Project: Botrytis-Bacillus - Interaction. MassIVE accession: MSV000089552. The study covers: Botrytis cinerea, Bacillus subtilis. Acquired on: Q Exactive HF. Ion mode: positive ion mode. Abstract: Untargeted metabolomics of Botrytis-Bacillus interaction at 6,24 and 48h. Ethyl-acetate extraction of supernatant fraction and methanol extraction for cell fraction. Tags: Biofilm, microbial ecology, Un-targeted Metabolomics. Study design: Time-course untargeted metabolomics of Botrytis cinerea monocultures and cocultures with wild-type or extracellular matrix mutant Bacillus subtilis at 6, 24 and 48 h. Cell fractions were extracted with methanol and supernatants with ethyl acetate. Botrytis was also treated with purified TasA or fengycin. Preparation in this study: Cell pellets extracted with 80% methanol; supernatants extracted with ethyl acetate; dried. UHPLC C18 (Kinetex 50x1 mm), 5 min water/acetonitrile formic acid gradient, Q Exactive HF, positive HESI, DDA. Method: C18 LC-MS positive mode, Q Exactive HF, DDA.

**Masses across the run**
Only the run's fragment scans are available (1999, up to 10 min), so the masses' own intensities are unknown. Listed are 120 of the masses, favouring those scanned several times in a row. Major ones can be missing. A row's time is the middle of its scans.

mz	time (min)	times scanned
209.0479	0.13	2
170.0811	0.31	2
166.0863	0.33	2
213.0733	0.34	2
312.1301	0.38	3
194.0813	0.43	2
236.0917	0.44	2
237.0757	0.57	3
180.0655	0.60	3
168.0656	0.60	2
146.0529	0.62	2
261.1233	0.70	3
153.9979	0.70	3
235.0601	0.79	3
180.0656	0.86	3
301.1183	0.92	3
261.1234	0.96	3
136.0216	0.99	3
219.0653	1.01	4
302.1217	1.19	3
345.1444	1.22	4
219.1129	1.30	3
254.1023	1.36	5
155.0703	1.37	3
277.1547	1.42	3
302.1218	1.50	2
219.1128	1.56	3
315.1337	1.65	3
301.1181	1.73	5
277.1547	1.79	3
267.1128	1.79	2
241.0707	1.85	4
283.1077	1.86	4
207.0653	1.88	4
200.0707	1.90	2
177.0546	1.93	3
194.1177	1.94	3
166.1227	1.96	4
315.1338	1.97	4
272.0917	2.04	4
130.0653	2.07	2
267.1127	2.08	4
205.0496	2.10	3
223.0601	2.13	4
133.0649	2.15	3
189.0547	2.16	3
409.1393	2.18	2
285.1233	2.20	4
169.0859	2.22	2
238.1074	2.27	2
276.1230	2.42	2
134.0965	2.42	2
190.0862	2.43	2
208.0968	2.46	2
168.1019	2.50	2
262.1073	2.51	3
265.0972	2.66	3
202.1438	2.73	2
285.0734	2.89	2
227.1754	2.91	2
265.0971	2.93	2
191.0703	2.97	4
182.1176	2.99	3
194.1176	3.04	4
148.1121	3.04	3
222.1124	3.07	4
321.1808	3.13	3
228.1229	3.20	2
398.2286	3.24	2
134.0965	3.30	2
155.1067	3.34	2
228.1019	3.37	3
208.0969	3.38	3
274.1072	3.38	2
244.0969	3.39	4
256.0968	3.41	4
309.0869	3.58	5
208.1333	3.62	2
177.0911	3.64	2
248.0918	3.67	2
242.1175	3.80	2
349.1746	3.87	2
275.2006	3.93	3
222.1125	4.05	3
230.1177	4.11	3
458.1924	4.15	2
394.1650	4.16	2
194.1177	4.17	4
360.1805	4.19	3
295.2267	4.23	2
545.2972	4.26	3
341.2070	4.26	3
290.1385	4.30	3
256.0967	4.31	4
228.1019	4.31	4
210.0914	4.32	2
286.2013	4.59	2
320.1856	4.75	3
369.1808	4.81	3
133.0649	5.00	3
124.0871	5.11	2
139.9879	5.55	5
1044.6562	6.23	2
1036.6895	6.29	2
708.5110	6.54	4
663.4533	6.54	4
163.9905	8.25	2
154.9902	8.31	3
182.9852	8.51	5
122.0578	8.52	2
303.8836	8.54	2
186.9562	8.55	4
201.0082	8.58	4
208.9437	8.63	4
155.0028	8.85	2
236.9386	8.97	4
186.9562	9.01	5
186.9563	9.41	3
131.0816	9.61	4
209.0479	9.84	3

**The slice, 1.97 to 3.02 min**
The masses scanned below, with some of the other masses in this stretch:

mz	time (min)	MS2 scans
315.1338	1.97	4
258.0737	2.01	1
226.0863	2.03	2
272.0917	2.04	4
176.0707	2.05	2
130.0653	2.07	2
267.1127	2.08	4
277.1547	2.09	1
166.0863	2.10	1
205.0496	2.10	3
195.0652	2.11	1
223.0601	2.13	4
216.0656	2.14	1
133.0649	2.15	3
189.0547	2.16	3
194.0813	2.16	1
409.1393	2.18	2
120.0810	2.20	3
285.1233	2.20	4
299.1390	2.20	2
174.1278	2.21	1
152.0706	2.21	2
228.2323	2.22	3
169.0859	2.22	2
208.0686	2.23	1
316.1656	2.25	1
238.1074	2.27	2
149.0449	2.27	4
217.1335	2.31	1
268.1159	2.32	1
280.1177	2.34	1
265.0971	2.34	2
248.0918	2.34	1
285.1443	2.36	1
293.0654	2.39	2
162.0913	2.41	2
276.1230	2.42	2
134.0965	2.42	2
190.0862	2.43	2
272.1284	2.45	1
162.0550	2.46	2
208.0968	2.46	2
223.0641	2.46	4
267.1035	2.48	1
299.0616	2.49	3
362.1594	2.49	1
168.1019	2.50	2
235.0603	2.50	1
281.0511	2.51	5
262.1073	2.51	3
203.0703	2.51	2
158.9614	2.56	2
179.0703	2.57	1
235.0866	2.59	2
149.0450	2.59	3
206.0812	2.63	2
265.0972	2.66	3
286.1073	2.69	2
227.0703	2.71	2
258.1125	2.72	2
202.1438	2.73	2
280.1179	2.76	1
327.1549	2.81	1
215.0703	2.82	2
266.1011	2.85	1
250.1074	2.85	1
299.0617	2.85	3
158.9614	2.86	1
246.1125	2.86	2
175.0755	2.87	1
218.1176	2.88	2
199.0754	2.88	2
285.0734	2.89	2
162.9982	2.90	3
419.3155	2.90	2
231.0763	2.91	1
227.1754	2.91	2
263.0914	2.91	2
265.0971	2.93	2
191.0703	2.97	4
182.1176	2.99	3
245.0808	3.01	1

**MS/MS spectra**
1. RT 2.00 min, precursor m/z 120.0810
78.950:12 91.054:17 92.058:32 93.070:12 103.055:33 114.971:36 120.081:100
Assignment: The ion is C8H10N+.

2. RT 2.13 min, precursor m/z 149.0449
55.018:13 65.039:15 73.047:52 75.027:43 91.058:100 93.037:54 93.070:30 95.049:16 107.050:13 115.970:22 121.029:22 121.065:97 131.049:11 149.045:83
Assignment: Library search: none. No formula scored well. Small ions: 95.049 C6H7O+.

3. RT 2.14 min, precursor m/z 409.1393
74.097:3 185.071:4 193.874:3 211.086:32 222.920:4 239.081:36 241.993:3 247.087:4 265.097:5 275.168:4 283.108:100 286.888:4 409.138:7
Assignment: Tentative composition C22H21N2O6+. Confidence 0.66.
Annotated peaks: m/z 409.138 C22H21N2O6+ precursor | m/z 283.108 C16H15N2O3+ | m/z 239.081 C14H11N2O2+ | m/z 211.086 C13H11N2O+

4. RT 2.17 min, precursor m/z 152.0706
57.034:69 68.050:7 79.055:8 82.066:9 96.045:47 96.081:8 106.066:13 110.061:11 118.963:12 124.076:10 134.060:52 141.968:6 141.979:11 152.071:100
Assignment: Ion C8H10NO2+, likely [M+H]+ of C8H9NO2; structure open. Confidence 0.73.
Possible structures for C8H9NO2 [M+H]+ (probability): 5-propanoyl-1H-pyrrole-2-carbaldehyde, CCC(=O)c1ccc(C=O)[nH]1 (0.48) | 4-propanoyl-1H-pyrrole-2-carbaldehyde, CCC(=O)c1c[nH]c(C=O)c1 (0.07) | 1-(1H-pyrrol-2-yl)butane-1,2-dione, CCC(=O)C(=O)c1ccc[nH]1 (0.06) | other (0.39)
Annotated peaks: m/z 152.071 C8H10NO2+ precursor | m/z 134.060 C8H8NO+ (H2O lost) | m/z 124.076 C7H10NO+ (CO lost) | m/z 110.061 C6H8NO+ (C2H2O lost) | m/z 106.066 C7H8N+ (CH2O2 lost) | m/z 96.081 C6H10N+ (C2O2 lost) | m/z 96.045 C5H6NO+ (C3H4O lost) | m/z 82.066 C5H8N+ (C3H2O2 lost) | m/z 79.055 C6H7+ (C2H3NO2 lost) | m/z 68.050 C4H6N+ (C4H4O2 lost) | m/z 57.034 C3H5O+ (C5H5NO lost)

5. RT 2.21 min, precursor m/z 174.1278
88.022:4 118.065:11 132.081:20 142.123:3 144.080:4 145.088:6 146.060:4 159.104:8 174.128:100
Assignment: Likely 2,2,4-Trimethyl-1,2-dihydroquinoline, CC1=CC(C)(C)Nc2ccccc21 (C12H15N, [M+H]+). Confidence 0.84. Class: Quinolines and derivatives.
Possible structures for C12H15N [M+H]+ (probability): 2,2,4-Trimethyl-1,2-dihydroquinoline, CC1=CC(C)(C)Nc2ccccc21 (0.84) | other (0.16)
Annotated peaks: m/z 174.128 C12H16N+ precursor | m/z 159.104 C11H13N+• | m/z 145.088 C10H11N+• | m/z 144.080 C10H10N+ (C2H6 lost) | m/z 132.081 C9H10N+ (C3H6 lost) | m/z 118.065 C8H8N+ (C4H8 lost)

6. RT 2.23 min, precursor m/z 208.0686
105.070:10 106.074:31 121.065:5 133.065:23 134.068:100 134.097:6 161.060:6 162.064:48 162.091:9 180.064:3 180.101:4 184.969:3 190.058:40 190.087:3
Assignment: The ion is C11H11O4+. The selected precursor is its M+1 isotope peak.

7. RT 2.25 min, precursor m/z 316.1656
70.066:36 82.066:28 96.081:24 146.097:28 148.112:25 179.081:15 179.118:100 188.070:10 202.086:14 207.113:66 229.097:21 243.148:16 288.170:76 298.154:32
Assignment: Ion C17H22N3O3+, likely [M+H]+ of C17H21N3O3; structure open. Confidence 0.76.
Annotated peaks: m/z 288.170 C16H22N3O2+ (CO lost) | m/z 229.097 C13H13N2O2+ (C4H9NO lost) | m/z 207.113 C11H15N2O2+ | m/z 188.070 C11H10NO2+ | m/z 179.118 C10H15N2O+ | m/z 179.081 C9H11N2O2+ | m/z 148.112 C10H14N+ | m/z 146.097 C10H12N+ | m/z 96.081 C6H10N+ | m/z 82.066 C5H8N+ | m/z 70.066 C4H8N+

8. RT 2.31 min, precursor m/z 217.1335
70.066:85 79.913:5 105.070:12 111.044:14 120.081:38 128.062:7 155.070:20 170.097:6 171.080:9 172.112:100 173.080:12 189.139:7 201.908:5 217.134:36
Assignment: Ion C13H17N2O+, likely [M+H]+ of C13H16N2O; structure open. Confidence 0.74.
Annotated peaks: m/z 217.134 C13H17N2O+ precursor | m/z 189.139 C12H17N2+ (CO lost) | m/z 172.112 C12H14N+ (CH3NO lost) | m/z 171.080 C12H11O+ (CH6N2 lost) | m/z 170.097 C12H12N+ (CH5NO lost) | m/z 120.081 C8H10N+ (C5H7NO lost) | m/z 105.070 C8H9+ | m/z 70.066 C4H8N+

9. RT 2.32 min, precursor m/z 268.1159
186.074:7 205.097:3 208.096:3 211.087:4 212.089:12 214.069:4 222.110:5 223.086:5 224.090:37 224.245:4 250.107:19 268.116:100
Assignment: The ion is C16H15N2O2+. The selected precursor is its M+1 isotope peak.

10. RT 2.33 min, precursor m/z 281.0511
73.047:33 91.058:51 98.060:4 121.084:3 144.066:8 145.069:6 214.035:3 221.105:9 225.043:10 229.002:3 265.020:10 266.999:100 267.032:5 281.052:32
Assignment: Reads as siloxane background ion. Confidence 0.95.

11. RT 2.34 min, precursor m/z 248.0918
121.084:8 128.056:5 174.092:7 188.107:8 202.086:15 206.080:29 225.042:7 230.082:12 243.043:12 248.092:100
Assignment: The ion is C13H14NO4+. This scan alone may not settle the call.

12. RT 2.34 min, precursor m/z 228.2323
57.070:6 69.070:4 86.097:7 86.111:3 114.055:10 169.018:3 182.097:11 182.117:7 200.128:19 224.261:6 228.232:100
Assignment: Tentative composition C14H30NO+.

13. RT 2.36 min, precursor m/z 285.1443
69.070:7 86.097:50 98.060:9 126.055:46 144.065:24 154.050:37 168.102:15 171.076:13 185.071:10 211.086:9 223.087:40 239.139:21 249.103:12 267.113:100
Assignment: Tentative composition C13H21N2O5+. Confidence 0.55.
Possible structures for C13H20N2O5 [M+H]+ (probability): CCC(C)C(NC(=O)CCN1C(=O)CCC1=O)C(=O)O (0.06) | CCC(C)C(NC(=O)C(C)N1C(=O)CCC1=O)C(=O)O (0.04) | other (0.90)
Annotated peaks: m/z 239.139 C12H19N2O3+ (CH2O2 lost) | m/z 185.071 C11H9N2O+ | m/z 171.076 C7H11N2O3+ | m/z 168.102 C9H14NO2+ | m/z 154.050 C7H8NO3+ | m/z 144.065 C6H10NO3+ | m/z 126.055 C6H8NO2+ | m/z 98.060 C5H8NO+ | m/z 86.097 C5H12N+ | m/z 69.070 C5H9+

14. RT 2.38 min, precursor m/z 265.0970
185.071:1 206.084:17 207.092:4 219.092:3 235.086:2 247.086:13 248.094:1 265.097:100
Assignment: Likely Perlolyrine, OCc1ccc(-c2nccc3c2[nH]c2ccccc23)o1 (C16H12N2O2, [M+H]+). Confidence 0.74.
Possible structures for C16H12N2O2 [M+H]+ (probability): Perlolyrine, OCc1ccc(-c2nccc3c2[nH]c2ccccc23)o1 (0.74) | other (0.26)
Annotated peaks: m/z 265.097 C16H13N2O2+ precursor | m/z 247.086 C16H11N2O+ (H2O lost) | m/z 235.086 C15H11N2O+ (CH2O lost) | m/z 219.092 C15H11N2+ (CH2O2 lost) | m/z 207.092 C14H11N2+ (C2H2O2 lost) | m/z 206.084 C14H10N2+• | m/z 185.071 C11H9N2O+ (C5H4O lost)

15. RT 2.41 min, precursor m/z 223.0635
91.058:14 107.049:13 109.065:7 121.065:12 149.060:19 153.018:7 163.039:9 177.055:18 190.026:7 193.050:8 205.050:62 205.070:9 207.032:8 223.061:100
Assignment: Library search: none. No formula scored well. Small ions: 121.065 C8H9O+, 109.065 C7H9O+, 107.049 C7H7O+.

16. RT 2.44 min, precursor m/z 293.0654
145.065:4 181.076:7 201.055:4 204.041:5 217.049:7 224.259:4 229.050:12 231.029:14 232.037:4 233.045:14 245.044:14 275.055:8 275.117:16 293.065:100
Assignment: Ion C14H13O7+, likely [M+H]+ of C14H12O7; structure open. Confidence 0.95.
Annotated peaks: m/z 293.065 C14H13O7+ precursor | m/z 275.055 C14H11O6+ (H2O lost) | m/z 233.045 C12H9O5+ (C2H4O2 lost) | m/z 232.037 C12H8O5+• | m/z 231.029 C12H7O5+ (C2H6O2 lost) | m/z 229.050 C13H9O4+ (CH2O2 + H2O lost) | m/z 217.049 C12H9O4+ (C2H4O3 lost) | m/z 204.041 C11H8O4+• | m/z 201.055 C12H9O3+ (C2H4O4 lost) | m/z 145.065 C10H9O+

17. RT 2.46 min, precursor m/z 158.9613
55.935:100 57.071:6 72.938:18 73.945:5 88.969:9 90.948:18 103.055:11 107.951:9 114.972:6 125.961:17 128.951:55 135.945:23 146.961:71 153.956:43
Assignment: Reads as salt cluster ion. Confidence 0.80.

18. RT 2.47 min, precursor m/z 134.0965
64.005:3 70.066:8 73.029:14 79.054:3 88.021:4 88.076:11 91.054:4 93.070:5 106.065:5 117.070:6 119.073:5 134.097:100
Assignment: The ion is C9H12N+. Confidence 1.00.
Annotated peaks: m/z 134.097 C9H12N+ precursor | m/z 119.073 C8H9N+• | m/z 117.070 C9H9+ (NH3 lost) | m/z 106.065 C7H8N+ (C2H4 lost) | m/z 93.070 C7H9+ (C2H3N lost) | m/z 91.054 C7H7+ (C2H5N lost) | m/z 79.054 C6H7+ (C3H5N lost) | m/z 70.066 C4H8N+ (C5H4 lost)

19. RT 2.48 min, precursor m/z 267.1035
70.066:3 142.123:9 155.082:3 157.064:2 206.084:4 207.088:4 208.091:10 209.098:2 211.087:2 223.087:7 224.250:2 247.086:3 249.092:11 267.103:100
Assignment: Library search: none. No formula scored well. Precursor loses H2O to 249.092.

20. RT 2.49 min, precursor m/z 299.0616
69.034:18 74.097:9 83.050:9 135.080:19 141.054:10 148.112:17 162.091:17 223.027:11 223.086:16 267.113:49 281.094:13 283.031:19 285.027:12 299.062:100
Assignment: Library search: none. No formula scored well. Small ions: 83.050 C5H7O+.

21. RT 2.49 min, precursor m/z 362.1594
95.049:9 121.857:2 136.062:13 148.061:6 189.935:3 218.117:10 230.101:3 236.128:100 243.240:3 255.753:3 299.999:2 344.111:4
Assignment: Tentative composition C19H24NO6+. This scan alone may not settle the call. Confidence 0.80.
Annotated peaks: m/z 236.128 C13H18NO3+ | m/z 218.117 C13H16NO2+ | m/z 148.061 C5H10NO4+ | m/z 136.062 C4H10NO4+ | m/z 95.049 C6H7O+

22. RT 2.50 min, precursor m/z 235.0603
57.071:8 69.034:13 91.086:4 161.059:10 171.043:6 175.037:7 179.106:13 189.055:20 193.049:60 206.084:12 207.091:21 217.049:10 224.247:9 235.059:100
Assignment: Ion C12H11O5+, likely [M+H]+ of C12H10O5; structure open. Confidence 0.75.
Annotated peaks: m/z 235.059 C12H11O5+ precursor | m/z 193.049 C10H9O4+ (C2H2O lost) | m/z 189.055 C11H9O3+ (CH2O2 lost) | m/z 161.059 C10H9O2+ (C2H2O3 lost) | m/z 69.034 C4H5O+

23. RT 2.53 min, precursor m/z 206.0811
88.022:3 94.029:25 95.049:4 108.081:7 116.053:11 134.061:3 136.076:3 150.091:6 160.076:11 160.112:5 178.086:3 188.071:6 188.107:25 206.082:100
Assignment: Tentative composition C11H12NO3+. Confidence 0.66.
Annotated peaks: m/z 206.082 C11H12NO3+ precursor | m/z 188.071 C11H10NO2+ (H2O lost) | m/z 178.086 C10H12NO2+ (CO lost) | m/z 160.076 C10H10NO+ (CH2O2 lost) | m/z 150.091 C9H12NO+ (C2O2 lost) | m/z 136.076 C8H10NO+ (C3H2O2 lost) | m/z 134.061 C8H8NO+ (C3H4O2 lost) | m/z 108.081 C7H10N+ (C4H2O3 lost) | m/z 95.049 C6H7O+ | m/z 94.029 C5H4NO+

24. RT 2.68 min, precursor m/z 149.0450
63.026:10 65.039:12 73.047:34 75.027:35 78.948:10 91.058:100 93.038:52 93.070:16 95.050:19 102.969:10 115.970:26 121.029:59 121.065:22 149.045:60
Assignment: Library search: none. No formula scored well. Small ions: 95.050 C6H7O+.

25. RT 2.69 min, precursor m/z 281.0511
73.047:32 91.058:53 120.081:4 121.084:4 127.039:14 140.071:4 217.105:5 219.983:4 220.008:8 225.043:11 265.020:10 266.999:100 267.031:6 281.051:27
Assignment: Reads as siloxane background ion. Confidence 0.95.

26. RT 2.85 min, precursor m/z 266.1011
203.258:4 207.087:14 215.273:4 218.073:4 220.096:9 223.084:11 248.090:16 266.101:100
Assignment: Tentative composition C16H13N2O2+. The selected precursor is its M+1 isotope peak.

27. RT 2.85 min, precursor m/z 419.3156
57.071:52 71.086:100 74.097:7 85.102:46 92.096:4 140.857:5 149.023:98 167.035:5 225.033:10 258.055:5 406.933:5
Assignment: Ion C26H43O4+, likely [M+H]+ of C26H42O4; structure open. Confidence 0.97. Class: Benzene and substituted derivatives.
Annotated peaks: m/z 167.035 C8H7O4+ | m/z 149.023 C8H5O3+ | m/z 85.102 C6H13+ | m/z 71.086 C5H11+ | m/z 57.071 C4H9+

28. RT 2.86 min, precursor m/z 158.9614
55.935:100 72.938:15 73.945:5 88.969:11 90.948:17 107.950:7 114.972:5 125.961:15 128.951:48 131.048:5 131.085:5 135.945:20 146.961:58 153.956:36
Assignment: Reads as salt cluster ion. Confidence 0.80.

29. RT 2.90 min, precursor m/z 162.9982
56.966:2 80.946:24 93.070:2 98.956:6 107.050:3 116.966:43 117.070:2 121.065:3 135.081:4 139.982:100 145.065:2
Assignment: Reads as inorganic or metal-containing ion. Confidence 0.80.

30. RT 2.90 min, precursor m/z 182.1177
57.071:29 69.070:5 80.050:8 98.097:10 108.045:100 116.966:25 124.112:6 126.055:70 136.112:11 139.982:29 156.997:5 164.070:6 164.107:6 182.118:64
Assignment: Ion C10H16NO2+, likely [M+H]+ of C10H15NO2; structure open. Confidence 0.86.
Possible structures for C10H15NO2 [M+H]+ (probability): Phlebopine A, CC(C)Cn1c(C=O)ccc1CO (0.14) | CC(C)(C)n1c(C=O)ccc1CO (in silico) (0.03) | other (0.83)
Annotated peaks: m/z 182.118 C10H16NO2+ precursor | m/z 164.107 C10H14NO+ (H2O lost) | m/z 136.112 C9H14N+ (CH2O2 lost) | m/z 126.055 C6H8NO2+ (C4H8 lost) | m/z 124.112 C8H14N+ (C2H2O2 lost) | m/z 108.045 C6H6NO+ (C4H10O lost) | m/z 98.097 C6H12N+ (C4H4O2 lost) | m/z 80.050 C5H6N+ | m/z 69.070 C5H9+ | m/z 57.071 C4H9+

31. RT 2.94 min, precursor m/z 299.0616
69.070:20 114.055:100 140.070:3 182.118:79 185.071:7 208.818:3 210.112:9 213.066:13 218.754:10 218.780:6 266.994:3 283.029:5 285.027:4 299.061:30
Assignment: Tentative composition C12H16N2O3PS+. This scan alone may not settle the call.

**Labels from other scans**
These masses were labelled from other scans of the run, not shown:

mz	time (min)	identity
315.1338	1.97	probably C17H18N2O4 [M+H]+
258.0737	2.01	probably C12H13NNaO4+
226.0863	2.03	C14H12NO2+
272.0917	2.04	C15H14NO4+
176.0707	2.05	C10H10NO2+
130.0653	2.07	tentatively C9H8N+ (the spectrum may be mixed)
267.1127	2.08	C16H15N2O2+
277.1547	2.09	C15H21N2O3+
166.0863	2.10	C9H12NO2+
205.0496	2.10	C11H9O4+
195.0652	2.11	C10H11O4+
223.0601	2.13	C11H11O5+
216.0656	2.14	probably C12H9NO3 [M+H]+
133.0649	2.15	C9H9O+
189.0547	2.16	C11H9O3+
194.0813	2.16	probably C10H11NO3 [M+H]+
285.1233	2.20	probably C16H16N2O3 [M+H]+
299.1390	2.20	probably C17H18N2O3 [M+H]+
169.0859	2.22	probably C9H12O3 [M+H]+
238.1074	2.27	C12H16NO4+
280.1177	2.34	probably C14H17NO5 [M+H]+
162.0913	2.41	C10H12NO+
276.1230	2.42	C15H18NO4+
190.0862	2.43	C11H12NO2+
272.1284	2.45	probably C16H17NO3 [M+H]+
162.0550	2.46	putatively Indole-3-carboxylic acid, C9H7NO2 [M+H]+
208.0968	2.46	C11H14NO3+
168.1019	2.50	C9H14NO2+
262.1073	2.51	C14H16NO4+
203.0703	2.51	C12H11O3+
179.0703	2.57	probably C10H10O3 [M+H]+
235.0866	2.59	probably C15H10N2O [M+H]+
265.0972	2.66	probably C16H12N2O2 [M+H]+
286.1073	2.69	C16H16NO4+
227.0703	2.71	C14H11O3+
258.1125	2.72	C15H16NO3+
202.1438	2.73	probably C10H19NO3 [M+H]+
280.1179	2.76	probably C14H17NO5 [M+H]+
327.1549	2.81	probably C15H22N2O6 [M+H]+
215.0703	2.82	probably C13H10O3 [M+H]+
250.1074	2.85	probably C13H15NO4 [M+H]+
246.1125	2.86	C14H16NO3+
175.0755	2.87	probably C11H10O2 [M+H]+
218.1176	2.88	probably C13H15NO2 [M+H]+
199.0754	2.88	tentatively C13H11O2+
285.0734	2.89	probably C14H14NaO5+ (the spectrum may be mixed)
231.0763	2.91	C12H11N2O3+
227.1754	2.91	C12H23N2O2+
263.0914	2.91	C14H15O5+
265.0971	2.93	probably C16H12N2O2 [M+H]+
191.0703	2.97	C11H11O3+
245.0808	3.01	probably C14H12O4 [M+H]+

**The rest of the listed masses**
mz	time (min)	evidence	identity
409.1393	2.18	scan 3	tentatively C22H21N2O6+
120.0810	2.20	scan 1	probably C8H10N+
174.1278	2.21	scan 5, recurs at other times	likely 2,2,4-Trimethyl-1,2-dihydroquinoline, C12H15N [M+H]+, usually a lab contaminant (perhaps background, or a peak's tail)
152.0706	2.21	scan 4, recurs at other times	probably C8H9NO2 [M+H]+ (perhaps background, or a peak's tail)
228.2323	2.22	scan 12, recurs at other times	tentatively C14H30NO+ (perhaps background, or a peak's tail)
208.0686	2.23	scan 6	perhaps an isotope peak of C11H11O4+
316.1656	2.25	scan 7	probably C17H21N3O3 [M+H]+
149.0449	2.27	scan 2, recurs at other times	unlabelled (perhaps background, or a peak's tail)
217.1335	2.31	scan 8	probably C13H16N2O [M+H]+
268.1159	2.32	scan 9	perhaps an isotope peak of C16H15N2O2+
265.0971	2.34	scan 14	likely Perlolyrine, C16H12N2O2 [M+H]+
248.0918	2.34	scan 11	probably C13H14NO4+
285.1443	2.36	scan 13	tentatively C13H21N2O5+
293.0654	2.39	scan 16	probably C14H12O7 [M+H]+
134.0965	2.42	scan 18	C9H12N+
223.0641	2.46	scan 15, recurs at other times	unlabelled (perhaps background, or a peak's tail)
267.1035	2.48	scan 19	unlabelled
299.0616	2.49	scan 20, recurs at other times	unlabelled (perhaps background, or a peak's tail)
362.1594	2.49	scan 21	tentatively C19H24NO6+
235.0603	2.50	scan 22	probably C12H10O5 [M+H]+
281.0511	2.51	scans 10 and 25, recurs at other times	probably a siloxane background ion (perhaps background, or a peak's tail)
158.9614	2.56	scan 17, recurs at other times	probably a salt cluster ion (perhaps background, or a peak's tail)
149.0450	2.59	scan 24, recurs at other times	unlabelled (perhaps background, or a peak's tail)
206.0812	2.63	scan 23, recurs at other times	tentatively C11H12NO3+ (perhaps background, or a peak's tail)
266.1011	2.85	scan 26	perhaps an isotope peak of C16H13N2O2+
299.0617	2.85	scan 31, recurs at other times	tentatively C12H16N2O3PS+ (perhaps background, or a peak's tail)
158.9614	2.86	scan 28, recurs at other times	probably a salt cluster ion (perhaps background, or a peak's tail)
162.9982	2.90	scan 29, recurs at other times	probably an inorganic or metal-containing ion (perhaps background, or a peak's tail)
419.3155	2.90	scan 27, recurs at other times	probably C26H42O4 [M+H]+ (perhaps background, or a peak's tail)
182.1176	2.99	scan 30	probably C10H15NO2 [M+H]+